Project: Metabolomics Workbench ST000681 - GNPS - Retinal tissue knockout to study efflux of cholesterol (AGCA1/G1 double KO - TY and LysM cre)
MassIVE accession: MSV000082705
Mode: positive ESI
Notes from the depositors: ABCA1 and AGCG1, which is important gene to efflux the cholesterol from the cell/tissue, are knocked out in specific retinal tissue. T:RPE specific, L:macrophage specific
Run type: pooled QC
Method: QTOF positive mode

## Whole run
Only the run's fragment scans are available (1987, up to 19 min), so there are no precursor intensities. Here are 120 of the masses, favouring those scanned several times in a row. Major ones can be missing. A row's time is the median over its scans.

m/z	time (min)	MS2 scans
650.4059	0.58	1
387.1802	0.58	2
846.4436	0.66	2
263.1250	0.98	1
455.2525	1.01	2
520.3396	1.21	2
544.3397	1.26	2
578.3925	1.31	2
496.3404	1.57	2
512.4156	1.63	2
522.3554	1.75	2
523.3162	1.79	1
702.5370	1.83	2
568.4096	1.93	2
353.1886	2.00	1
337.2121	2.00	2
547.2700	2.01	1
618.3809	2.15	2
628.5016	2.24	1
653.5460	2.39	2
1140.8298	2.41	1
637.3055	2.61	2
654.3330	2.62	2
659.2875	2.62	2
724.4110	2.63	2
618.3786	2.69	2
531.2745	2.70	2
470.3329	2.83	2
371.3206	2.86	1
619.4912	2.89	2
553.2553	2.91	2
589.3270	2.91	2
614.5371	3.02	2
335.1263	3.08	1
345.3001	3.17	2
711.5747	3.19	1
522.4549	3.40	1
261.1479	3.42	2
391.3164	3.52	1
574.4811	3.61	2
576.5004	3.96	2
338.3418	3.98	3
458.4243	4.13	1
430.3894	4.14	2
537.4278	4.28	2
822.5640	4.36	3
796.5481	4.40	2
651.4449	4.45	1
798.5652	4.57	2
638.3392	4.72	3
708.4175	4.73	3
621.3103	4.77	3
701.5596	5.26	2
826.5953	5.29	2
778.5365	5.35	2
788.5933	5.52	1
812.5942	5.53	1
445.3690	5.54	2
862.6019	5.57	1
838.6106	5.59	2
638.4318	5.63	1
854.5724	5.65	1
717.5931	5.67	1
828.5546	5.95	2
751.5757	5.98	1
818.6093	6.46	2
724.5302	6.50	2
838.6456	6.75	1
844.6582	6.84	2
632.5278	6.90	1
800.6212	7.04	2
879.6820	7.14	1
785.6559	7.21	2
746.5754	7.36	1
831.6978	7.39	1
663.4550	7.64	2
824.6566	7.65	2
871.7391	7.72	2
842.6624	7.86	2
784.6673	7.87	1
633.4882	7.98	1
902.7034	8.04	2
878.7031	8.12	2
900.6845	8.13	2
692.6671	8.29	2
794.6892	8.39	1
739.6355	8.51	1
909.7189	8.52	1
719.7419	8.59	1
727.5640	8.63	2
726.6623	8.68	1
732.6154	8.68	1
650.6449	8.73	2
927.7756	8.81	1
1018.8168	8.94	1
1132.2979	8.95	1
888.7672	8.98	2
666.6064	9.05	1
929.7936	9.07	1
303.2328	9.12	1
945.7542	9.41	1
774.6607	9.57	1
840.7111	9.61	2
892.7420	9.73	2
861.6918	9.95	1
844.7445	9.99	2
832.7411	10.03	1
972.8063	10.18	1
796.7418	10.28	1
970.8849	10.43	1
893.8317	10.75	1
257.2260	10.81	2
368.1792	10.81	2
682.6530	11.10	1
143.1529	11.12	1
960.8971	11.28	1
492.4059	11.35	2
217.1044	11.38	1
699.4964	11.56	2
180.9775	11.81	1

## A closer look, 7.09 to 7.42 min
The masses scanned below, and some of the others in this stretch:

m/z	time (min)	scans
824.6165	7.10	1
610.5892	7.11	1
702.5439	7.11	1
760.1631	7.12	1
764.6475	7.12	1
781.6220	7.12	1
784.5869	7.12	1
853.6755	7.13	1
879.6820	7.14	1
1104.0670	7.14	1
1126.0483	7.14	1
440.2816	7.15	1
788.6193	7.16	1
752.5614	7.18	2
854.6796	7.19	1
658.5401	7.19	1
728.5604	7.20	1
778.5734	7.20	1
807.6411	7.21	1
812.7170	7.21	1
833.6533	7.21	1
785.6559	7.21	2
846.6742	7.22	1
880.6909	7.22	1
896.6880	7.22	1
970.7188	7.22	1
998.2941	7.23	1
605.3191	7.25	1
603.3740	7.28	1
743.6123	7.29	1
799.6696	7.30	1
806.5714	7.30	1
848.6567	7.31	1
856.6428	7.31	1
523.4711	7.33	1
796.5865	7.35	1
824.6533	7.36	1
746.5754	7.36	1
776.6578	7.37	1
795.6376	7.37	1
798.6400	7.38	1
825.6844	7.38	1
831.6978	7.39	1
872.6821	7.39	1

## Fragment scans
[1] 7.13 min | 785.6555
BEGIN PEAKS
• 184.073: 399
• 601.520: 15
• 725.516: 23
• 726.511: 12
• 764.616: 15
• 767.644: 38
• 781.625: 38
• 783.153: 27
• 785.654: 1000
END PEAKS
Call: [M+H]+ of SM 40:2;O2, C45H89N2O6P (rule-based lipid annotation). Only the total of carbons and double bonds is known.
Assigned peaks:
- m/z 785.654 C45H90N2O6P+ precursor
- m/z 767.644 C45H88N2O5P+ loss of H2O
- m/z 184.073 C5H15NO4P+

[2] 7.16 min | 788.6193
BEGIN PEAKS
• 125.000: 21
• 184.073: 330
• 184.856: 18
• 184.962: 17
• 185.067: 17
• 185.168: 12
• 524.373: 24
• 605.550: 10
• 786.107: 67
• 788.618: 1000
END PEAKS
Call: Fragments are those of a phosphatidylcholine. Mass fits PC 36:1, C44H86NO8P, as [M+H]+. Sum composition; the individual chains are not resolved.
Assigned peaks:
- m/z 788.618 C44H87NO8P+ precursor
- m/z 524.373 C26H55NO7P+
- m/z 184.073 C5H15NO4P+
- m/z 125.000 C2H6O4P+

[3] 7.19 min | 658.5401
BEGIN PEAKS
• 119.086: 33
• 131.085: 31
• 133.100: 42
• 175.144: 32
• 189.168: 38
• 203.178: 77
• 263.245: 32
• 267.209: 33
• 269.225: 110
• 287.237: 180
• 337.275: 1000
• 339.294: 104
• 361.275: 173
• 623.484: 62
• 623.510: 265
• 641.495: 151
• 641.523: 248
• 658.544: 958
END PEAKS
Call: [M+NH4]+ of C41H68O5. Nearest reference: DG 18:2_20:4; the fit is partial.
Assigned peaks:
- m/z 658.544 C41H72NO5+ precursor
- m/z 337.275 C21H37O3+
- m/z 287.237 C20H31O+
- m/z 269.225 C20H29+
- m/z 203.178 C15H23+
- m/z 133.100 C10H13+
- m/z 131.085 C10H11+
- m/z 119.086 C9H11+

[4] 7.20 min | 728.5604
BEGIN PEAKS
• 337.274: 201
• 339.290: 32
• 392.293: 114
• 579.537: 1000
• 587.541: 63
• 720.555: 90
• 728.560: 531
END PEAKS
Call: A weak lead: PE O-36:3, C41H78NO7P, [M+H]+. Estimated probability 0.50.
Assigned peaks:
- m/z 728.560 C41H79NO7P+ precursor
- m/z 587.541 C39H71O3+ loss of C2H8NO4P
- m/z 337.274 C21H37O3+

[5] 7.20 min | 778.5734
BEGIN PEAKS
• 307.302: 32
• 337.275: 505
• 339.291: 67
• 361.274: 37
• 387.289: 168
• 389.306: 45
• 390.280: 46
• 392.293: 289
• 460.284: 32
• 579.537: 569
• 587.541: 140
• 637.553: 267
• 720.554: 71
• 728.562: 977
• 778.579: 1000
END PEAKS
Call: Likely formula C45H80NO7P ([M+H]+, ion C45H81NO7P+). This scan alone may not settle the call. Estimated probability 0.79.
Assigned peaks:
- m/z 778.579 C45H81NO7P+ precursor
- m/z 728.562 C41H79NO7P+ loss of C4H2
- m/z 390.280 C27H36NO+
- m/z 389.306 C25H41O3+
- m/z 387.289 C25H39O3+

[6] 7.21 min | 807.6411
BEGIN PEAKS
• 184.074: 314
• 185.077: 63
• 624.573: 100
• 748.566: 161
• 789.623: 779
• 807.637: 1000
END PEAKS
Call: Elutes with scan 1, and together they fit one molecule, C45H89N2O6P, as [M+H]+ there and [M+Na]+ here. Likely the lipid SM 40:2;O2 (C45H89N2O6P, [M+Na]+). This ion alone may not settle the call. Estimated probability 0.78.
Assigned peaks:
- m/z 807.637 C45H89N2NaO6P+ precursor
- m/z 789.623 C45H87N2NaO5P+ loss of H2O
- m/z 748.566 C42H80NNaO6P+ loss of C3H9N

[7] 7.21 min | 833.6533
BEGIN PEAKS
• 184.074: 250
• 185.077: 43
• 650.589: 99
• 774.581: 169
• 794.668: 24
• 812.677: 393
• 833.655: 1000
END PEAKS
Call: Composition C47H91N2NaO6P+; not identified further. Estimated probability 0.97.
Assigned peaks:
- m/z 833.655 C47H91N2NaO6P+ precursor
- m/z 774.581 C44H82NNaO6P+ loss of C3H9N

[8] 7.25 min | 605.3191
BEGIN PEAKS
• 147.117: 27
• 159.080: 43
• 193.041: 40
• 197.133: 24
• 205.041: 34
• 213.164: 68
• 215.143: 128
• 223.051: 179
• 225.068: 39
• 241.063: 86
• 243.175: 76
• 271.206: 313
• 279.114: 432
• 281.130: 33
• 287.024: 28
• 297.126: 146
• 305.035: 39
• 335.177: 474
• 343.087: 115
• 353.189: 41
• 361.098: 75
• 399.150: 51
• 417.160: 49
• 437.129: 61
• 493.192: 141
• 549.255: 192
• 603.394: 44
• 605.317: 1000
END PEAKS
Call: [M+H]+ of C33H50O6P2. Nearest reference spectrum Bis (2,4-di-tert-butylphenyl) pentaerythritol diphosphite, CC(C)(C)c1ccc(OP2OCC3(CO2)COP(Oc2ccc(C(C)(C)C)cc2C(C)(C)C)OC3)c(C(C)(C)C)c1; the fit is partial, so an isomer is as likely.
Assigned peaks:
- m/z 605.317 C33H51O6P2+ precursor
- m/z 335.177 C19H28O3P+
- m/z 271.206 C19H27O+
- m/z 243.175 C17H23O+
- m/z 223.051 C11H12O3P+
- m/z 215.143 C15H19O+
- m/z 213.164 C16H21+
- m/z 159.080 C11H11O+

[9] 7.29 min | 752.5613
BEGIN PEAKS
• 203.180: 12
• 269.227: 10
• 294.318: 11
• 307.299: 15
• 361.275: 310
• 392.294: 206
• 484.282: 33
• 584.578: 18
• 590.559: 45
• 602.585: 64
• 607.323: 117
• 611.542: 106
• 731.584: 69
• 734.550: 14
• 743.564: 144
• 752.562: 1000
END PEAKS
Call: Lipid PE O-38:5 (C43H78NO7P, [M+H]+); chains and positions are not fixed. Estimated probability 0.94.
Assigned peaks:
- m/z 752.562 C43H79NO7P+ precursor
- m/z 734.550 C43H77NO6P+ loss of H2O
- m/z 611.542 C41H71O3+ loss of C2H8NO4P
- m/z 602.585 C40H76NO2+ loss of C3H3O5P
- m/z 584.578 C40H74NO+ loss of C3H5O6P
- m/z 484.282 C25H43NO6P+
- m/z 307.299 C21H39O+

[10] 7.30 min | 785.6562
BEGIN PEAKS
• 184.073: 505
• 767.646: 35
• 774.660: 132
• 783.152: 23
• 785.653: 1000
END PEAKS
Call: Lipid: SM 40:2;O2 (C45H89N2O6P, [M+H]+).
Assigned peaks:
- m/z 785.653 C45H90N2O6P+ precursor
- m/z 767.646 C45H88N2O5P+ loss of H2O
- m/z 184.073 C5H15NO4P+

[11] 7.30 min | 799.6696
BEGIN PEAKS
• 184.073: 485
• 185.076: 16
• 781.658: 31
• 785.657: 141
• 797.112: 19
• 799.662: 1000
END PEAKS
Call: Fragments are those of a sphingomyelin. Mass fits SM 41:2;O2, C46H91N2O6P, as [M+H]+.
Assigned peaks:
- m/z 799.662 C46H92N2O6P+ precursor
- m/z 785.657 C45H90N2O6P+ loss of CH2
- m/z 781.658 C46H90N2O5P+ loss of H2O
- m/z 184.073 C5H15NO4P+

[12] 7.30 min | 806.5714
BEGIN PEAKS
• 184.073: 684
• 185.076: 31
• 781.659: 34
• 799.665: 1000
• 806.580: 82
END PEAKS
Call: [M+H]+ of PC 38:6, C46H80NO8P (rule-based lipid annotation).
Assigned peaks:
- m/z 184.073 C5H15NO4P+

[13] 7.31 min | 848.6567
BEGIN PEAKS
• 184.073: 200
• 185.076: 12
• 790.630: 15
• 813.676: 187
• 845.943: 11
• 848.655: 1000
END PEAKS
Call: ether phosphatidylcholine; PC O-42:6; C50H90NO7P; [M+H]+.
Assigned peaks:
- m/z 848.655 C50H91NO7P+ precursor
- m/z 184.073 C5H15NO4P+

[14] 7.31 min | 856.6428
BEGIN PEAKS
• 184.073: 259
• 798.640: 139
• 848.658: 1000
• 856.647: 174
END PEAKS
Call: Best ion formula, uncertain: C48H91NO9P+. Much of the strong signal is not assigned to this ion.

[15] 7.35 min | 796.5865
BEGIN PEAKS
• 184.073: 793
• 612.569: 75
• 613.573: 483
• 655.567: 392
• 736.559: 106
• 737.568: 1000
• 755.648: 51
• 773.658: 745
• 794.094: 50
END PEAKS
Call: Best ion formula, uncertain: C45H83NO8P+. Estimated probability 0.87.
Assigned peaks:
- m/z 736.559 C43H79NO6P+ loss of C2H4O2
- m/z 655.567 C43H75O4+ loss of C2H8NO4P
- m/z 613.573 C38H77O5+ loss of C7H6NO3P
- m/z 612.569 C41H74NO2+ loss of C4H9O6P
- m/z 184.073 C5H15NO4P+

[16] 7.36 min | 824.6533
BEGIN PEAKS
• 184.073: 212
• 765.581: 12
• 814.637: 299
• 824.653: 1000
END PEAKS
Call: Best ion formula, uncertain: C48H91NO7P+.

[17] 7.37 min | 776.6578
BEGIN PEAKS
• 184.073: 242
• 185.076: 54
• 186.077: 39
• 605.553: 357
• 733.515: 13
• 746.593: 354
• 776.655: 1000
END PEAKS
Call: Lipid: PC O-36:0 (C44H90NO7P, [M+H]+). Sum composition; the individual chains are not resolved.
Assigned peaks:
- m/z 776.655 C44H91NO7P+ precursor
- m/z 184.073 C5H15NO4P+

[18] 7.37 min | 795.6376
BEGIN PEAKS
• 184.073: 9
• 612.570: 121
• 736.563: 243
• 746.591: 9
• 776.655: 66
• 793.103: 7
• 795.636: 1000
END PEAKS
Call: Likely formula C44H89N2O6P ([M+Na]+, ion C44H89N2NaO6P+). Estimated probability 0.94.
Assigned peaks:
- m/z 795.636 C44H89N2NaO6P+ precursor
- m/z 736.563 C41H80NNaO6P+ loss of C3H9N

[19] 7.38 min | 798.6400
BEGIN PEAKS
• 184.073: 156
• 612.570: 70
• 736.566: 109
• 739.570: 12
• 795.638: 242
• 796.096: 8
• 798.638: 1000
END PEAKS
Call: Appears at about the same time as scan 17, and together they fit one molecule, C44H90NO7P, as [M+H]+ there and [M+Na]+ here. That would make the ion C44H90NNaO7P+.

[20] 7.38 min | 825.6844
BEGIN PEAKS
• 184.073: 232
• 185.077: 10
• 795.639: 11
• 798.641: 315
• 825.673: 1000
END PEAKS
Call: Best ion formula, uncertain: C48H94N2O6P+.

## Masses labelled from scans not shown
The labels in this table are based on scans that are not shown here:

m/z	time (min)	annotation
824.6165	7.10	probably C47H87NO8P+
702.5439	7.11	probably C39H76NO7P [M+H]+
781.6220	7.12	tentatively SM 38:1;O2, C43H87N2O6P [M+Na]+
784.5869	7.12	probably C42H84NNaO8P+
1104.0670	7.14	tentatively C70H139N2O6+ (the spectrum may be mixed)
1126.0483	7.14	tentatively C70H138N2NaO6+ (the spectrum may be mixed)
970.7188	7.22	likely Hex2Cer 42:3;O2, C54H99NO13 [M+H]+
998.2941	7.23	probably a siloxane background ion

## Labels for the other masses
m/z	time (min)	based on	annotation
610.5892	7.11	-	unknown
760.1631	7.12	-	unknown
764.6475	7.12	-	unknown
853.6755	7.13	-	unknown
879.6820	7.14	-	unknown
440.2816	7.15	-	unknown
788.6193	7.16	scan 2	PC 36:1, C44H86NO8P [M+H]+
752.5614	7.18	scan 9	PE O-38:5, C43H78NO7P [M+H]+
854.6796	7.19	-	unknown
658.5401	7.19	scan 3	tentatively DG 18:2_20:4 or an isomer, C41H68O5 [M+NH4]+
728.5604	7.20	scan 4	tentatively PE O-36:3, C41H78NO7P [M+H]+
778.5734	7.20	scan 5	probably C45H80NO7P [M+H]+
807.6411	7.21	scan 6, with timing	probably [M+Na]+ of the molecule that gives 785.6559 (SM 40:2;O2)
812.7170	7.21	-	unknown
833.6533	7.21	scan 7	C47H91N2NaO6P+
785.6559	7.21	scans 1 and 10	SM 40:2;O2, C45H89N2O6P [M+H]+
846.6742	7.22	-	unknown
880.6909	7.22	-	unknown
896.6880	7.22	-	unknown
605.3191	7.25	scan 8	tentatively Bis (2,4-di-tert-butylphenyl) pentaerythritol diphosphite or an isomer, C33H50O6P2 [M+H]+, usually a lab contaminant
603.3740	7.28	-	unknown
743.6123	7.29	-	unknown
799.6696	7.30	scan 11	SM 41:2;O2, C46H91N2O6P [M+H]+
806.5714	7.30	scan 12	PC 38:6, C46H80NO8P [M+H]+
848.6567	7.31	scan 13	PC O-42:6, C50H90NO7P [M+H]+
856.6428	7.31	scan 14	tentatively C48H91NO9P+ (the spectrum may be mixed)
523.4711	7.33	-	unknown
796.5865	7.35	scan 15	tentatively C45H83NO8P+
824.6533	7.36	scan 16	tentatively C48H91NO7P+
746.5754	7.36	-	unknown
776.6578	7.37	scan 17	PC O-36:0, C44H90NO7P [M+H]+
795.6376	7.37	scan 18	probably C44H89N2O6P [M+Na]+
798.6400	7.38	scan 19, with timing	probably [M+Na]+ of the molecule that gives 776.6578 (PC O-36:0)
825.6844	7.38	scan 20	tentatively C48H94N2O6P+
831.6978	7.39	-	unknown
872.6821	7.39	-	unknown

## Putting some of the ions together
- At 7.21 min, 2 masses probably come from one molecule, SM 40:2;O2 (C45H89N2O6P): 785.6559 [M+H]+ and 807.6411 [M+Na]+.
- At 7.37 min, 2 masses probably come from one molecule, PC O-36:0 (C44H90NO7P): 776.6578 [M+H]+ and 798.6400 [M+Na]+.